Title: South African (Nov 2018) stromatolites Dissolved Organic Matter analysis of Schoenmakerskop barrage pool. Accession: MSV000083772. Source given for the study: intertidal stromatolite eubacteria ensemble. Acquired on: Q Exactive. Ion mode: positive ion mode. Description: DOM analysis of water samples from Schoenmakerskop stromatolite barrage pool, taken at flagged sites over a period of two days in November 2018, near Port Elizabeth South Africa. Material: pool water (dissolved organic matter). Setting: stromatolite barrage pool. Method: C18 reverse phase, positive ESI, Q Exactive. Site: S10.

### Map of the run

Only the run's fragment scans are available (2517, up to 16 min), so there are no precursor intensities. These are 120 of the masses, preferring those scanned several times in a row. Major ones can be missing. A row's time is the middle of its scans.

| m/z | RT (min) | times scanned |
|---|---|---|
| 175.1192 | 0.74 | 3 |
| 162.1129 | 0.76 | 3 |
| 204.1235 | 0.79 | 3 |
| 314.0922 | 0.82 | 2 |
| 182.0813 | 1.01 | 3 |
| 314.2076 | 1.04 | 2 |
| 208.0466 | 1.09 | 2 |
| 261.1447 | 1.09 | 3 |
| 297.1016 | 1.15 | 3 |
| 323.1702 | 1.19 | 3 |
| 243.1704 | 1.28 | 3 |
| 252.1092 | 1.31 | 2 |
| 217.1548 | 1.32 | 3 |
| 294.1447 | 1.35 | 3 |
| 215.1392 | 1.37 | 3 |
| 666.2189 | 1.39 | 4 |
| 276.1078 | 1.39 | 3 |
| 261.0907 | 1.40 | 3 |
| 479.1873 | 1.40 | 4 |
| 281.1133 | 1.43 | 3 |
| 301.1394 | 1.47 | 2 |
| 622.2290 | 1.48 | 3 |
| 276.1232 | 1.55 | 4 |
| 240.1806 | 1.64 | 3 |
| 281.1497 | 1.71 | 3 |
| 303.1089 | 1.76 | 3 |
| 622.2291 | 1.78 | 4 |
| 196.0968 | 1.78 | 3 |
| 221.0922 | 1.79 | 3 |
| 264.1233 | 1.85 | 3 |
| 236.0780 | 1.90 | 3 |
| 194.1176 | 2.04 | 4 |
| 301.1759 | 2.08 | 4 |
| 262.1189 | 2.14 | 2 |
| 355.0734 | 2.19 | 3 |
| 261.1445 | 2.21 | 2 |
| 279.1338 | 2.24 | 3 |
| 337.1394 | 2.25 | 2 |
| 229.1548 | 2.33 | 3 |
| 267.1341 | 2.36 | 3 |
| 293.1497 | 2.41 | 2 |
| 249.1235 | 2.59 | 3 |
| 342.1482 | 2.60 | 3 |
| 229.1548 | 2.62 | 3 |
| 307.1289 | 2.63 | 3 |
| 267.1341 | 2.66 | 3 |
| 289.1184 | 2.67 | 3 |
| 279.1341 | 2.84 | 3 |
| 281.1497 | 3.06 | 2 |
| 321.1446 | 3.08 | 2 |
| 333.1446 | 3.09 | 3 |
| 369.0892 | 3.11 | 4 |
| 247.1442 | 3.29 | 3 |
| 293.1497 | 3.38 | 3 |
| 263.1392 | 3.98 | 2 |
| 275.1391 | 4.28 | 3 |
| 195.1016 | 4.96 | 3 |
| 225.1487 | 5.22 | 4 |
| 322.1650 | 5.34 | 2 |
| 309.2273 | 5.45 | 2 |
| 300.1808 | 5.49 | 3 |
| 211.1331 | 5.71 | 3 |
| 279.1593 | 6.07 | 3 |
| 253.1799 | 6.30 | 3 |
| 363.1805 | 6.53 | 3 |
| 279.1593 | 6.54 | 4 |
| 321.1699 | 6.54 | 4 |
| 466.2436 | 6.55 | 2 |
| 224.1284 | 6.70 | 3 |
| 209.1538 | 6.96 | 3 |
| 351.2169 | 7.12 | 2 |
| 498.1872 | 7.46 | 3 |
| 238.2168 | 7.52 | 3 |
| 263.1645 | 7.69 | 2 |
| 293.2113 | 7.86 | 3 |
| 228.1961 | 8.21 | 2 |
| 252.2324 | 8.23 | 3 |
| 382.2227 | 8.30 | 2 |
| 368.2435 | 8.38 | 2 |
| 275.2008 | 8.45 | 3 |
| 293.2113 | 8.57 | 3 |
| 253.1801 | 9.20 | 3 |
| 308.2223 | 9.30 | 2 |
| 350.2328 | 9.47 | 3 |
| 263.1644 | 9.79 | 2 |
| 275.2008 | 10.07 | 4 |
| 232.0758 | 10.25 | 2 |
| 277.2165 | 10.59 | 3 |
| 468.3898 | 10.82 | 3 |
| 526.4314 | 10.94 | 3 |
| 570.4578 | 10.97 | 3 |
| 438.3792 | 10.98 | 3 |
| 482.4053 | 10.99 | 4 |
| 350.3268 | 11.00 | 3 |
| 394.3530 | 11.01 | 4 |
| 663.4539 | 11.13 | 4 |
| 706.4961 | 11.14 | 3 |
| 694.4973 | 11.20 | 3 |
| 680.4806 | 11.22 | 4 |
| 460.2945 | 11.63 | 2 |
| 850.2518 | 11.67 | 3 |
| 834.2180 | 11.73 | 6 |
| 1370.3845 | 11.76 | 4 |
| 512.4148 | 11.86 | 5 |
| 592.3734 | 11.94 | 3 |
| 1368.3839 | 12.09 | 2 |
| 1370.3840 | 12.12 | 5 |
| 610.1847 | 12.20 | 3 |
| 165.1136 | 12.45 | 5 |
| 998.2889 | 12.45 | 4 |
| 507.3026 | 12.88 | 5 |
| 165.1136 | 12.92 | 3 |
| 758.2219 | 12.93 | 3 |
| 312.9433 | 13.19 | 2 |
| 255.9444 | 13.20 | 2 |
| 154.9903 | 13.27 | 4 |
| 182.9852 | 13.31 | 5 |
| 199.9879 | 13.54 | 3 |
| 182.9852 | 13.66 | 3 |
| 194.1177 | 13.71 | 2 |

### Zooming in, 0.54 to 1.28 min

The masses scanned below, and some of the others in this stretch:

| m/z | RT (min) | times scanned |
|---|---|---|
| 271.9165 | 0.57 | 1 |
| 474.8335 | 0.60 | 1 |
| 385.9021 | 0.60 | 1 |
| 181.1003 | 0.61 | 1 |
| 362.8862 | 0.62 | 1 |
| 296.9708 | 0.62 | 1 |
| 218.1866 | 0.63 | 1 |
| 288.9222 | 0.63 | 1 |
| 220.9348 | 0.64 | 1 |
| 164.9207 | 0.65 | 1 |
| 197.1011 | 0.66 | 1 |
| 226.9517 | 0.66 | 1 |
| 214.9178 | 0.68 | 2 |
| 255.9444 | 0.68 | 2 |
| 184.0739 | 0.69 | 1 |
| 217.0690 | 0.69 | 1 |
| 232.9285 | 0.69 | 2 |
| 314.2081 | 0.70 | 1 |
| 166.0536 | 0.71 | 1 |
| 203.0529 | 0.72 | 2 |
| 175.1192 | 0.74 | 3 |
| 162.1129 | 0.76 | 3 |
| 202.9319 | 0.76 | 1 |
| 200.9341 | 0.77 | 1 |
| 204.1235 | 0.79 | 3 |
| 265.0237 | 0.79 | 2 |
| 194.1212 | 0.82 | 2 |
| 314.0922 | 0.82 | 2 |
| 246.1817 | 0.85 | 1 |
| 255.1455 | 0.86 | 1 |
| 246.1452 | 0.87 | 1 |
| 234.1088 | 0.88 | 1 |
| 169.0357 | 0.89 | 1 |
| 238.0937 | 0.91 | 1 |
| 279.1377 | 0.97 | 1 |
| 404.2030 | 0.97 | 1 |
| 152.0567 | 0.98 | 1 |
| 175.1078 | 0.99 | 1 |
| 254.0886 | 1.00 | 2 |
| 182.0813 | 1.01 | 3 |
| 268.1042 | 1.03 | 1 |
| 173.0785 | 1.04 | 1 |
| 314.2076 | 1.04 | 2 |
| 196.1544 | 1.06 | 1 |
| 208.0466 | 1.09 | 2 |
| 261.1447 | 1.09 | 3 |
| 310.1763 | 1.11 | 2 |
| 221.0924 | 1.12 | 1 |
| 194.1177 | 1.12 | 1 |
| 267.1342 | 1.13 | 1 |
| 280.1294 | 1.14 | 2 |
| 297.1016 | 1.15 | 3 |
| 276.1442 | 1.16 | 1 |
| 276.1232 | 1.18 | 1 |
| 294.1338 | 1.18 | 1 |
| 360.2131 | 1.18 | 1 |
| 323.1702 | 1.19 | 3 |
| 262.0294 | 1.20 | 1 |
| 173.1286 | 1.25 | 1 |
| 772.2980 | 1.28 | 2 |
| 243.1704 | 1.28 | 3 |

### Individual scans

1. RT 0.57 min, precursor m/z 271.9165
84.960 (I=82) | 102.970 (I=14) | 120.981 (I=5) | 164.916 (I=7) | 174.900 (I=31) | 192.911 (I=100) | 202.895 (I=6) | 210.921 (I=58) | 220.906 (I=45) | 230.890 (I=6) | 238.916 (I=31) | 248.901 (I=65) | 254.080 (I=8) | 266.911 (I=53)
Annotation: Likely inorganic or metal-containing ion. (p = 0.80)

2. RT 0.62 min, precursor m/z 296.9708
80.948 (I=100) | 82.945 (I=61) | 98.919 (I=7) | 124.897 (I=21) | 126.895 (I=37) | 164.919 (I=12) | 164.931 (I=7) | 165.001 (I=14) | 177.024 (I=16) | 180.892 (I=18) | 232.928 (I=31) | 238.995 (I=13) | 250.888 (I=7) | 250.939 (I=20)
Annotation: Likely inorganic or metal-containing ion. (p = 0.80)

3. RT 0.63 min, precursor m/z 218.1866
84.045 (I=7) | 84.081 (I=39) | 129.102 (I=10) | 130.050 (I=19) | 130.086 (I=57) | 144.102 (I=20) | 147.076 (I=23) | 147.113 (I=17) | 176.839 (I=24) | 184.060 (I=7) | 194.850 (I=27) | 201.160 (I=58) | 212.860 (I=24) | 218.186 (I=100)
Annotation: C10H24N3O2+; most likely C10H23N3O2 as [M+H]+. No structure assigned. (p = 0.86).
Possible structures for C10H23N3O2 [M+H]+ (probability): N-[4-(3-aminopropylamino)butyl]-2-methoxyacetamide, COCC(=O)NCCCCNCCCN, p=0.19; N-[3-(4-aminobutylamino)propyl]-2-methoxyacetamide, COCC(=O)NCCCNCCCCN, p=0.06; N-(4-aminobutyl)-N-(3-aminopropyl)-2-methoxyacetamide, COCC(=O)N(CCCN)CCCCN, p=0.04; none of these, p=0.71
Annotated peaks: 84.045 C4H6NO+; 84.081 C5H10N+; 129.102 C6H13N2O+ (C4H11NO lost); 130.086 C6H12NO2+ (C4H12N2 lost); 144.102 C7H14NO2+ (C3H10N2 lost); 147.113 C6H15N2O2+ (C4H9N lost); 201.160 C10H21N2O2+ (NH3 lost); 218.186 C10H24N3O2+ precursor

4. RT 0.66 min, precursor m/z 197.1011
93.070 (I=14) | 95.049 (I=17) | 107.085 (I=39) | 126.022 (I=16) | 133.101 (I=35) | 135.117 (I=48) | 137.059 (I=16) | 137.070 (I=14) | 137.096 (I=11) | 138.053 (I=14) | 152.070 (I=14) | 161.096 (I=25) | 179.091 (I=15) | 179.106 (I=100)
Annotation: Composition C6H14N4NaO2+; not identified further. This ion alone may not settle the call. Some main peaks are unassigned, so the spectrum may be mixed.

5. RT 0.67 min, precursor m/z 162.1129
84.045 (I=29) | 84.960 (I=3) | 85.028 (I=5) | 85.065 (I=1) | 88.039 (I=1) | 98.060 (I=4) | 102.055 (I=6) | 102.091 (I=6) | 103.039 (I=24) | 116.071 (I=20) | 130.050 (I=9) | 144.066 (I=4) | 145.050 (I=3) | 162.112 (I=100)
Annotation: Composition C7H16NO3+; not identified further. (p = 0.98).
Annotated peaks: 84.045 C4H6NO+; 85.028 C4H5O2+; 85.065 C5H9O+ (C2H7NO2 lost); 88.039 C3H6NO2+ (C4H10O lost); 98.060 C5H8NO+; 102.055 C4H8NO2+ (C3H8O lost); 102.091 C5H12NO+ (C2H4O2 lost); 103.039 C4H7O3+ (C3H9N lost); 116.071 C5H10NO2+ (C2H6O lost); 162.112 C7H16NO3+ precursor

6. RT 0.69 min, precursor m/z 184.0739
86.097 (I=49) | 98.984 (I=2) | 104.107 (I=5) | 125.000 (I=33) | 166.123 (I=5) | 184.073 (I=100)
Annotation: Best ion formula, uncertain: C5H15NO4P+. The call may need more than this one scan. (p = 0.55).
Annotated peaks: 86.097 C5H12N+ (H3PO4 lost); 98.984 H4O4P+ (C5H11N lost); 104.107 C5H14NO+ (HPO3 lost); 125.000 C2H6O4P+ (C3H9N lost); 184.073 C5H15NO4P+ precursor

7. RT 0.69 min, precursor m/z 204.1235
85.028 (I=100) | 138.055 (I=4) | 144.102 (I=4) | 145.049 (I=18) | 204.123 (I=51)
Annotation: [M]+ of C9H18NO4: Acetylcarnitine, CC(=O)OC(CC(=O)O)C[N+](C)(C)C. (p = 0.97).
Possible structures for C9H18NO4 [M]+ (probability): Acetylcarnitine, CC(=O)OC(CC(=O)O)C[N+](C)(C)C, p=0.97; none of these, p=0.03
Annotated peaks: 85.028 C4H5O2+ acylcarnitine marker; 138.055 C7H8NO2+; 144.102 C7H14NO2+ (C2H4O2 lost); 145.049 C6H9O4+ from *CC(CC(=O)O)OC(C)=O; 204.123 C9H18NO4+ precursor

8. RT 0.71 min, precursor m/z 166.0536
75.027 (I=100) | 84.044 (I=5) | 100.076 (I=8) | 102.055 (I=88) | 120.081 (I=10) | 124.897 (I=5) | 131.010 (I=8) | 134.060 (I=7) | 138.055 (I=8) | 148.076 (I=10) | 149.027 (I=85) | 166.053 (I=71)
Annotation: [M+H]+ of C5H11NO3S, probably Methionine sulfoxide, C[S+]([O-])CCC(N)C(=O)O. (p = 0.84). Likely class: Carboxylic acids and derivatives.
Possible structures for C5H11NO3S [M+H]+ (probability): Methionine sulfoxide, C[S+]([O-])CCC(N)C(=O)O, p=0.84; none of these, p=0.16
Annotated peaks: 75.027 C3H7S+ (C2H5NO3 lost); 84.044 C4H6NO+; 100.076 C5H10NO+ (H2O2S lost); 102.055 C4H8NO2+ from *CCC(N)C(=O)O; 149.027 C5H9O3S+ (NH3 lost); 166.053 C5H12NO3S+ precursor

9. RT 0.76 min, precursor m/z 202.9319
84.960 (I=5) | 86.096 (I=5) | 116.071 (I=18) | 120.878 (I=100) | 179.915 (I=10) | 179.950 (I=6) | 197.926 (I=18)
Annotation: Likely inorganic or metal-containing ion. (p = 0.80)

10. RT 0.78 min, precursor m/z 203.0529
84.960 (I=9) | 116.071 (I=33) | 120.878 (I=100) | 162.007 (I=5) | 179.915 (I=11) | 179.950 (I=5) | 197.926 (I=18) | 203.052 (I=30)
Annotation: Best ion formula, uncertain: C6H12NaO6+. The call may need more than this one scan. Some main peaks are unassigned, so the spectrum may be mixed.

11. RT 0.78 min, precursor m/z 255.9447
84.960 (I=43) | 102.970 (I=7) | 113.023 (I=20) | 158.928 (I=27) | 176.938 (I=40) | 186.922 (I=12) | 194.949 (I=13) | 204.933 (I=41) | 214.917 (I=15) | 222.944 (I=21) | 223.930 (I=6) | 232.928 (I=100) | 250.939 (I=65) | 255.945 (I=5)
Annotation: Likely inorganic or metal-containing ion. (p = 0.80)

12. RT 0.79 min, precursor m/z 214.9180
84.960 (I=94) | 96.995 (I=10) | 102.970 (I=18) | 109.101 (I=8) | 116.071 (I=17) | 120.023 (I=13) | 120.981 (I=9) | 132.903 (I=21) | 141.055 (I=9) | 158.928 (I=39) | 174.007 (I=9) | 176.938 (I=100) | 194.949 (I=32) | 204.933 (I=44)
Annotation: Likely inorganic or metal-containing ion. This scan alone may not settle the call. (p = 0.78)

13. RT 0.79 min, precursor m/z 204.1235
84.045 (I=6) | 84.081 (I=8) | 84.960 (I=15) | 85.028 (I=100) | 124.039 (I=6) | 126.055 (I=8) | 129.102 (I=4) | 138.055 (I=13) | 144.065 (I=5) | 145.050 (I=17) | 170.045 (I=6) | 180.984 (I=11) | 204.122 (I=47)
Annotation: Composition C9H18NO4+; not identified further. (p = 1.00).
Annotated peaks: 84.045 C4H6NO+; 84.081 C5H10N+; 85.028 C4H5O2+; 124.039 C6H6NO2+; 126.055 C6H8NO2+; 138.055 C7H8NO2+; 144.065 C6H10NO3+ (C3H8O lost); 145.050 C6H9O4+ (C3H9N lost); 204.122 C9H18NO4+ precursor

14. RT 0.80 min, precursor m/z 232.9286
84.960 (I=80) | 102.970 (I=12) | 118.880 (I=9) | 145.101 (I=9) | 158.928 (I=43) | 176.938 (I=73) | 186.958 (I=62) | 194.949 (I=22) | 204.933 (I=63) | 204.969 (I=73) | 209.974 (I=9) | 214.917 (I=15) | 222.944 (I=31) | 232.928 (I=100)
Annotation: Likely inorganic or metal-containing ion. (p = 0.80)

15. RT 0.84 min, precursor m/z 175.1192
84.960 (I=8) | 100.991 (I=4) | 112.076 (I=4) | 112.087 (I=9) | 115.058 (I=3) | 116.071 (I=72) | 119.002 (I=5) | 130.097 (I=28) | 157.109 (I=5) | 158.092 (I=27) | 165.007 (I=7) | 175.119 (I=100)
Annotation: [M+H]+ of C6H14N4O2; best candidate, uncertain: Arginine, NC(N)=NCCCC(N)C(=O)O. (p = 0.57).
Possible structures for C6H14N4O2 [M+H]+ (probability): Arginine, NC(N)=NCCCC(N)C(=O)O, p=0.57; 2-amino-4-[carbamimidoyl(methyl)amino]butanoic acid, CN(CCC(N)C(=O)O)C(=N)N, p=0.04; none of these, p=0.39
Annotated peaks: 112.087 C5H10N3+ (CH5NO2 lost); 116.071 C5H10NO2+ (CH5N3 lost); 130.097 C5H12N3O+ (CH3NO lost); 157.109 C6H13N4O+ (H2O lost); 158.092 C6H12N3O2+ (NH3 lost); 175.119 C6H15N4O2+ precursor

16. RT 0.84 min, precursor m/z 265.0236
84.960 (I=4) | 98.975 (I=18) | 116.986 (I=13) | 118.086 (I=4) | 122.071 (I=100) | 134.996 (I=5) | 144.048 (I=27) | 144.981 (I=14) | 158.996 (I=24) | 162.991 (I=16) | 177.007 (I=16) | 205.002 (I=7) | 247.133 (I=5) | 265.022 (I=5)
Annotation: Probably not a sample metabolite as such: calcium adduct ion, CaC7H13O8+. This scan alone may not settle the call. (p = 0.90)

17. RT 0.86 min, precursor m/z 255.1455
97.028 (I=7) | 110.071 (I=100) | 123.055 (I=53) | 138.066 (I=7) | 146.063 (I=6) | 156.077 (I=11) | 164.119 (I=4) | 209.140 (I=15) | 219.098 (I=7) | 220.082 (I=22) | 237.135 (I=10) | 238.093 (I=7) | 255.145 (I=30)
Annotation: Tentatively histidyl-dl-valine, CC(C)C(NC(=O)C(N)Cc1cnc[nH]1)C(=O)O or a related isomer (C11H18N4O3, [M+H]+). (p = 0.60). Likely class: Carboxylic acids and derivatives.
Annotated peaks: 97.028 C5H5O2+; 110.071 C5H8N3+; 123.055 C6H7N2O+; 138.066 C6H8N3O+; 156.077 C6H10N3O2+ (C5H9NO lost); 164.119 C9H14N3+ (C2H5NO3 lost); 209.140 C10H17N4O+ (CH2O2 lost); 237.135 C11H17N4O2+ (H2O lost); 255.145 C11H19N4O3+ precursor

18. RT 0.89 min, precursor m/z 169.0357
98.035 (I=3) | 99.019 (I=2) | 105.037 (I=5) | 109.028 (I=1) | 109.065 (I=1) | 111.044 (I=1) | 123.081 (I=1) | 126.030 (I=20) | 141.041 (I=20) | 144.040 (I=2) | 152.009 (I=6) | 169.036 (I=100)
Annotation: Tentatively Uric acid, O=c1[nH]c(=O)c2[nH]c(O)nc2[nH]1 or a related isomer (C5H4N4O3, [M+H]+). (p = 0.62).
Possible structures for C5H4N4O3 [M+H]+ (probability): Uric acid, O=c1[nH]c(=O)c2[nH]c(O)nc2[nH]1, p=0.25; 7-oxido-3,7-dihydropurin-7-ium-2,6-dione, O=c1[nH]c2c(c(=O)[nH]1)[NH+]([O-])C=N2, p=0.03; none of these, p=0.72
Annotated peaks: 98.035 C3H4N3O+ (C2HNO2 lost); 99.019 C3H3N2O2+ (C2H2N2O lost); 126.030 C4H4N3O2+ (HNCO lost); 141.041 C4H5N4O2+ (CO lost); 169.036 C5H5N4O3+ precursor

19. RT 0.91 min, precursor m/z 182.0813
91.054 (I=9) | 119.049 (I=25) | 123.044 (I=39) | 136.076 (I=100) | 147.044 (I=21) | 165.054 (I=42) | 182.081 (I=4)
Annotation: Neutral formula C9H11NO3 ([M+H]+); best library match Tyrosine, SMILES NC(Cc1ccc(O)cc1)C(=O)O. (Organic acids and derivatives > Carboxylic acids and derivatives).
Annotated peaks: 91.054 C7H7+ (C2H5NO3 lost); 119.049 C8H7O+ (CH5NO2 lost); 123.044 C7H7O2+ (C2H5NO lost); 136.076 C8H10NO+ (CH2O2 lost); 147.044 C9H7O2+ (H2O + NH3 lost); 165.054 C9H9O3+ (NH3 lost); 182.081 C9H12NO3+ precursor

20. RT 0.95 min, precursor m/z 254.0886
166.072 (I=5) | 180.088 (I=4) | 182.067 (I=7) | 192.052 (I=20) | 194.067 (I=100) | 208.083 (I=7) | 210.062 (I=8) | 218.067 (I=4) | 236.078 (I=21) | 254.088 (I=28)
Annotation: C9H12N5O4+; most likely C9H11N5O4 as [M+H]+. No structure assigned. (p = 0.98). Likely class: Pteridines and derivatives.
Annotated peaks: 166.072 C6H8N5O+ (C3H4O3 lost); 180.088 C7H10N5O+ (C2H2O3 lost); 182.067 C6H8N5O2+ (C3H4O2 lost); 192.052 C7H6N5O2+ (C2H6O2 lost); 194.067 C7H8N5O2+ (C2H4O2 lost); 208.083 C8H10N5O2+ (CH2O2 lost); 210.062 C7H8N5O3+ (C2H4O lost); 218.067 C9H8N5O2+ (2 H2O lost); 236.078 C9H10N5O3+ (H2O lost); 254.088 C9H12N5O4+ precursor

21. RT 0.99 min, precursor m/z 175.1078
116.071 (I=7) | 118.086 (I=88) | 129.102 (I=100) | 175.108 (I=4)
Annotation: Tentatively Gly-Val, CC(C)C(NC(=O)CN)C(=O)O or a related isomer (C7H14N2O3, [M+H]+). (p = 0.61). Likely class: Carboxylic acids and derivatives.
Annotated peaks: 116.071 C5H10NO2+ (C2H5NO lost); 118.086 C5H12NO2+ (C2H3NO lost); 129.102 C6H13N2O+ (CH2O2 lost); 175.108 C7H15N2O3+ precursor

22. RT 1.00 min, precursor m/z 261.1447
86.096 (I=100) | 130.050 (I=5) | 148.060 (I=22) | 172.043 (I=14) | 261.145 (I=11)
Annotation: [M+H]+ of C11H20N2O5. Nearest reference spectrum Leu-Glu, CC(C)CC(N)C(=O)NC(CCC(=O)O)C(=O)O; the fit is partial, so an isomer is as likely. Alternative with the same formula: Isoleucylglutamate (CCC(C)C(N)C(=O)NC(CCC(=O)O)C(=O)O). Class: Carboxylic acids and derivatives.
Annotated peaks: 86.096 C5H12N+; 130.050 C5H8NO3+; 148.060 C5H10NO4+; 261.145 C11H21N2O5+ precursor

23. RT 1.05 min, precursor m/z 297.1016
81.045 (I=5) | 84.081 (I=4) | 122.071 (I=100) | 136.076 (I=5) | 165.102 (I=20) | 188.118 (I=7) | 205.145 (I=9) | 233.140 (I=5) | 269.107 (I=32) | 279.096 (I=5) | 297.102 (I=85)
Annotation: Composition C12H17N4O3S+; not identified further. (p = 0.98). Likely class: Diazines.
Annotated peaks: 81.045 C4H5N2+; 84.081 C5H10N+; 122.071 C6H8N3+; 136.076 C8H10NO+; 165.102 C9H13N2O+; 188.118 C11H14N3+; 205.145 C11H17N4+ (CO3S lost); 233.140 C12H17N4O+ (O2S lost); 269.107 C11H17N4O2S+ (CO lost); 297.102 C12H17N4O3S+ precursor

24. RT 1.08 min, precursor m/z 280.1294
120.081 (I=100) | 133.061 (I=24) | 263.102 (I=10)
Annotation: Likely Phe-Asn, NC(=O)CC(NC(=O)C(N)Cc1ccccc1)C(=O)O or a close isomer (C13H17N3O4, [M+H]+). (p = 0.70). Likely class: Carboxylic acids and derivatives.
Annotated peaks: 120.081 C8H10N+; 133.061 C4H9N2O3+; 263.102 C13H15N2O4+ (NH3 lost)

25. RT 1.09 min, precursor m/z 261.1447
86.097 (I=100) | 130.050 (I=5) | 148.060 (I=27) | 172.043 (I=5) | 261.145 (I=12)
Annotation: [M+H]+ of C11H20N2O5. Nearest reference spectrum Leu-Glu, O=C(O)C(CCC(=O)O)NC(=O)C(N)CC(C)C; the fit is partial, so an isomer is as likely. The isomer Isoleucylglutamate (CCC(C)C(N)C(=O)NC(CCC(=O)O)C(=O)O) fits about as well. Compound class: Carboxylic acids and derivatives.
Annotated peaks: 86.097 C5H12N+; 130.050 C5H8NO3+; 148.060 C5H10NO4+; 261.145 C11H21N2O5+ precursor

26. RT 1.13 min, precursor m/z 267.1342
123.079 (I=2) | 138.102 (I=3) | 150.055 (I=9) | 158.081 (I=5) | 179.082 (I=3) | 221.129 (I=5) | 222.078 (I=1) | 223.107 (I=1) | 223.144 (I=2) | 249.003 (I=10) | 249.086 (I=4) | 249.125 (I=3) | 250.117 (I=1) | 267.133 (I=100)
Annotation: Composition C13H19N2O4+; not identified further. (p = 0.94).
Annotated peaks: 150.055 C8H8NO2+; 158.081 C7H12NO3+; 179.082 C9H11N2O2+ (C4H8O2 lost); 221.129 C12H17N2O2+ (CH2O2 lost); 223.107 C11H15N2O3+ (C2H4O lost); 223.144 C12H19N2O2+ (CO2 lost); 267.133 C13H19N2O4+ precursor

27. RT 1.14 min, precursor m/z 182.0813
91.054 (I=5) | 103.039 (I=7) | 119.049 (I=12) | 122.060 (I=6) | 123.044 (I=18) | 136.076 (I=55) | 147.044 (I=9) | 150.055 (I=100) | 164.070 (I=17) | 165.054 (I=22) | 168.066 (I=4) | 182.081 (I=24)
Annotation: Composition C9H12NO3+; not identified further. (p = 1.00).
Annotated peaks: 91.054 C7H7+ (C2H5NO3 lost); 103.039 C4H7O3+ (C5H5N lost); 119.049 C8H7O+ (CH5NO2 lost); 122.060 C7H8NO+ (C2H4O2 lost); 123.044 C7H7O2+ (C2H5NO lost); 136.076 C8H10NO+ (CH2O2 lost); 147.044 C9H7O2+ (H2O + NH3 lost); 150.055 C8H8NO2+ (CH4O lost); 164.070 C9H10NO2+ (H2O lost); 165.054 C9H9O3+ (NH3 lost); 168.066 C8H10NO3+ (CH2 lost); 182.081 C9H12NO3+ precursor

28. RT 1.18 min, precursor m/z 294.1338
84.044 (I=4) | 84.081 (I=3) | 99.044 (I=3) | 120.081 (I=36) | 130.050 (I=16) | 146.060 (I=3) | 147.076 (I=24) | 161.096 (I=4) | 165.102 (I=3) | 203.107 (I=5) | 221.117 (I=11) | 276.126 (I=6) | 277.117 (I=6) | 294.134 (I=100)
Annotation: C15H20NO5+; most likely C15H19NO5 as [M+H]+. No structure assigned. (p = 0.83). Likely class: Carboxylic acids and derivatives.
Annotated peaks: 84.044 C4H6NO+; 84.081 C5H10N+; 99.044 C5H7O2+; 120.081 C8H10N+; 130.050 C5H8NO3+; 146.060 C9H8NO+; 161.096 C11H13O+; 203.107 C13H15O2+ (C2H5NO3 lost); 221.117 C13H17O3+ (C2H3NO2 lost); 294.134 C15H20NO5+ precursor

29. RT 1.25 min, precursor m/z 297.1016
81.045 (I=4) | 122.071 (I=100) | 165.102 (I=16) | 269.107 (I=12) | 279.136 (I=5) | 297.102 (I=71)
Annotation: Composition C12H17N4O3S+; not identified further. (p = 0.98). Likely class: Diazines.
Annotated peaks: 81.045 C4H5N2+; 122.071 C6H8N3+; 165.102 C9H13N2O+; 269.107 C11H17N4O2S+ (CO lost); 297.102 C12H17N4O3S+ precursor

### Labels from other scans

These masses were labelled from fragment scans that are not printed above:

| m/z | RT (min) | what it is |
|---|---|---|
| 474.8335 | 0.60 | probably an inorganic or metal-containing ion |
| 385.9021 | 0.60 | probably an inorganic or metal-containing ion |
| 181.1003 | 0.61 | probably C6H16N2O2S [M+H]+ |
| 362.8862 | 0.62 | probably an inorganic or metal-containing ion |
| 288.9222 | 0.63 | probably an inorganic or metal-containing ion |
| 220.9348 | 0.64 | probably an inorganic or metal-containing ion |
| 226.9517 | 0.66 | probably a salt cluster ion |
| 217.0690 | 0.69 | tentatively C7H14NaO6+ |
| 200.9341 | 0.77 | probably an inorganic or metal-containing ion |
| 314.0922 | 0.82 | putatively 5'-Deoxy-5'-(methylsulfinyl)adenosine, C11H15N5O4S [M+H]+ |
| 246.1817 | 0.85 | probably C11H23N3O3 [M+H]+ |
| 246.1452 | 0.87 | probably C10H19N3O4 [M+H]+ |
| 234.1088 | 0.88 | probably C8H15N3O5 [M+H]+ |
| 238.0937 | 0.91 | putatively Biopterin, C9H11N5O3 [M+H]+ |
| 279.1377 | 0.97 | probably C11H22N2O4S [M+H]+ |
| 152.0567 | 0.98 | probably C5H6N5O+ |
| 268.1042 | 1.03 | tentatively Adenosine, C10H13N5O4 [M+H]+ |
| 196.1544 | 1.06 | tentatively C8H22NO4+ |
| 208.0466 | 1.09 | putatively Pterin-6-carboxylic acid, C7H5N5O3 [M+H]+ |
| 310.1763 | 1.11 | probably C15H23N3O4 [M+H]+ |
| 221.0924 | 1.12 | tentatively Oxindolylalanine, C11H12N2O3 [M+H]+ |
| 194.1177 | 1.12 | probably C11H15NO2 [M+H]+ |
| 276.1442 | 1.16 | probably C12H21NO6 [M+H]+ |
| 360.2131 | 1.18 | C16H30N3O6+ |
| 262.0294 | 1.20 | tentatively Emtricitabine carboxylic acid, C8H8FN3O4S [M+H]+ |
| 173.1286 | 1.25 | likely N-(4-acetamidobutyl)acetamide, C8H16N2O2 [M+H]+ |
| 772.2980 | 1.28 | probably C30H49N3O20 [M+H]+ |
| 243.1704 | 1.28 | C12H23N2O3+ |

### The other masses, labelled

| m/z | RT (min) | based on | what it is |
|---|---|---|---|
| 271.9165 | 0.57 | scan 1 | probably an inorganic or metal-containing ion |
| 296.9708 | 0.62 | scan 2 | probably an inorganic or metal-containing ion |
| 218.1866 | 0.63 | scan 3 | probably C10H23N3O2 [M+H]+ |
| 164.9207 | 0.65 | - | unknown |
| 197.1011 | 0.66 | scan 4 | probably C6H14N4NaO2+ (the spectrum may be mixed) |
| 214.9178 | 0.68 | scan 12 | probably an inorganic or metal-containing ion |
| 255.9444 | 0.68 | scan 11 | probably an inorganic or metal-containing ion |
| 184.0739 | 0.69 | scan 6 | tentatively C5H15NO4P+ |
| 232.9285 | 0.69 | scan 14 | probably an inorganic or metal-containing ion |
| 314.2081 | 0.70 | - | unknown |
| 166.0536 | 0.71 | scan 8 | likely Methionine sulfoxide, C5H11NO3S [M+H]+ |
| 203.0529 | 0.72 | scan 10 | tentatively C6H12NaO6+ (the spectrum may be mixed) |
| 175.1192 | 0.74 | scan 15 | tentatively Arginine, C6H14N4O2 [M+H]+ |
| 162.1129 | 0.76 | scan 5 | C7H16NO3+ |
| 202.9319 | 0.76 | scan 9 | probably an inorganic or metal-containing ion |
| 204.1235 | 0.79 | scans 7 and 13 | Acetylcarnitine, C9H18NO4 [M]+ |
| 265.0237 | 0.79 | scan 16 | probably a calcium adduct ion |
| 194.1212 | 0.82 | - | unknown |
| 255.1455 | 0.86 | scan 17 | tentatively histidyl-dl-valine or an isomer, C11H18N4O3 [M+H]+ |
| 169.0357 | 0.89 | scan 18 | tentatively Uric acid or an isomer, C5H4N4O3 [M+H]+ |
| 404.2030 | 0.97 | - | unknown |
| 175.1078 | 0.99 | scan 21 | tentatively Gly-Val or an isomer, C7H14N2O3 [M+H]+ |
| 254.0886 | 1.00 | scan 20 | probably C9H11N5O4 [M+H]+ |
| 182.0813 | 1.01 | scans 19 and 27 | putatively Tyrosine, C9H11NO3 [M+H]+ |
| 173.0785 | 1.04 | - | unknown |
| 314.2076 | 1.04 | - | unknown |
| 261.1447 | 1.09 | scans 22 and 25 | tentatively Leu-Glu or an isomer, C11H20N2O5 [M+H]+ |
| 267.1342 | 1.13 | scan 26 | C13H19N2O4+ |
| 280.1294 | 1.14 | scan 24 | likely Phe-Asn or an isomer, C13H17N3O4 [M+H]+ |
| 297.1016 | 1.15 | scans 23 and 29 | C12H17N4O3S+ |
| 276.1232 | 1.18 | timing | probably [M+H-H2O]+ of the molecule that gives 294.1338 (C15H19NO5) |
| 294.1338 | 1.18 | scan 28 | probably C15H19NO5 [M+H]+ |
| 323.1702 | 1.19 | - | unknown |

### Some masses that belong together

- At 1.18 min, 2 masses probably come from one molecule, C15H19NO5: 294.1338 [M+H]+ and 276.1232 [M+H-H2O]+.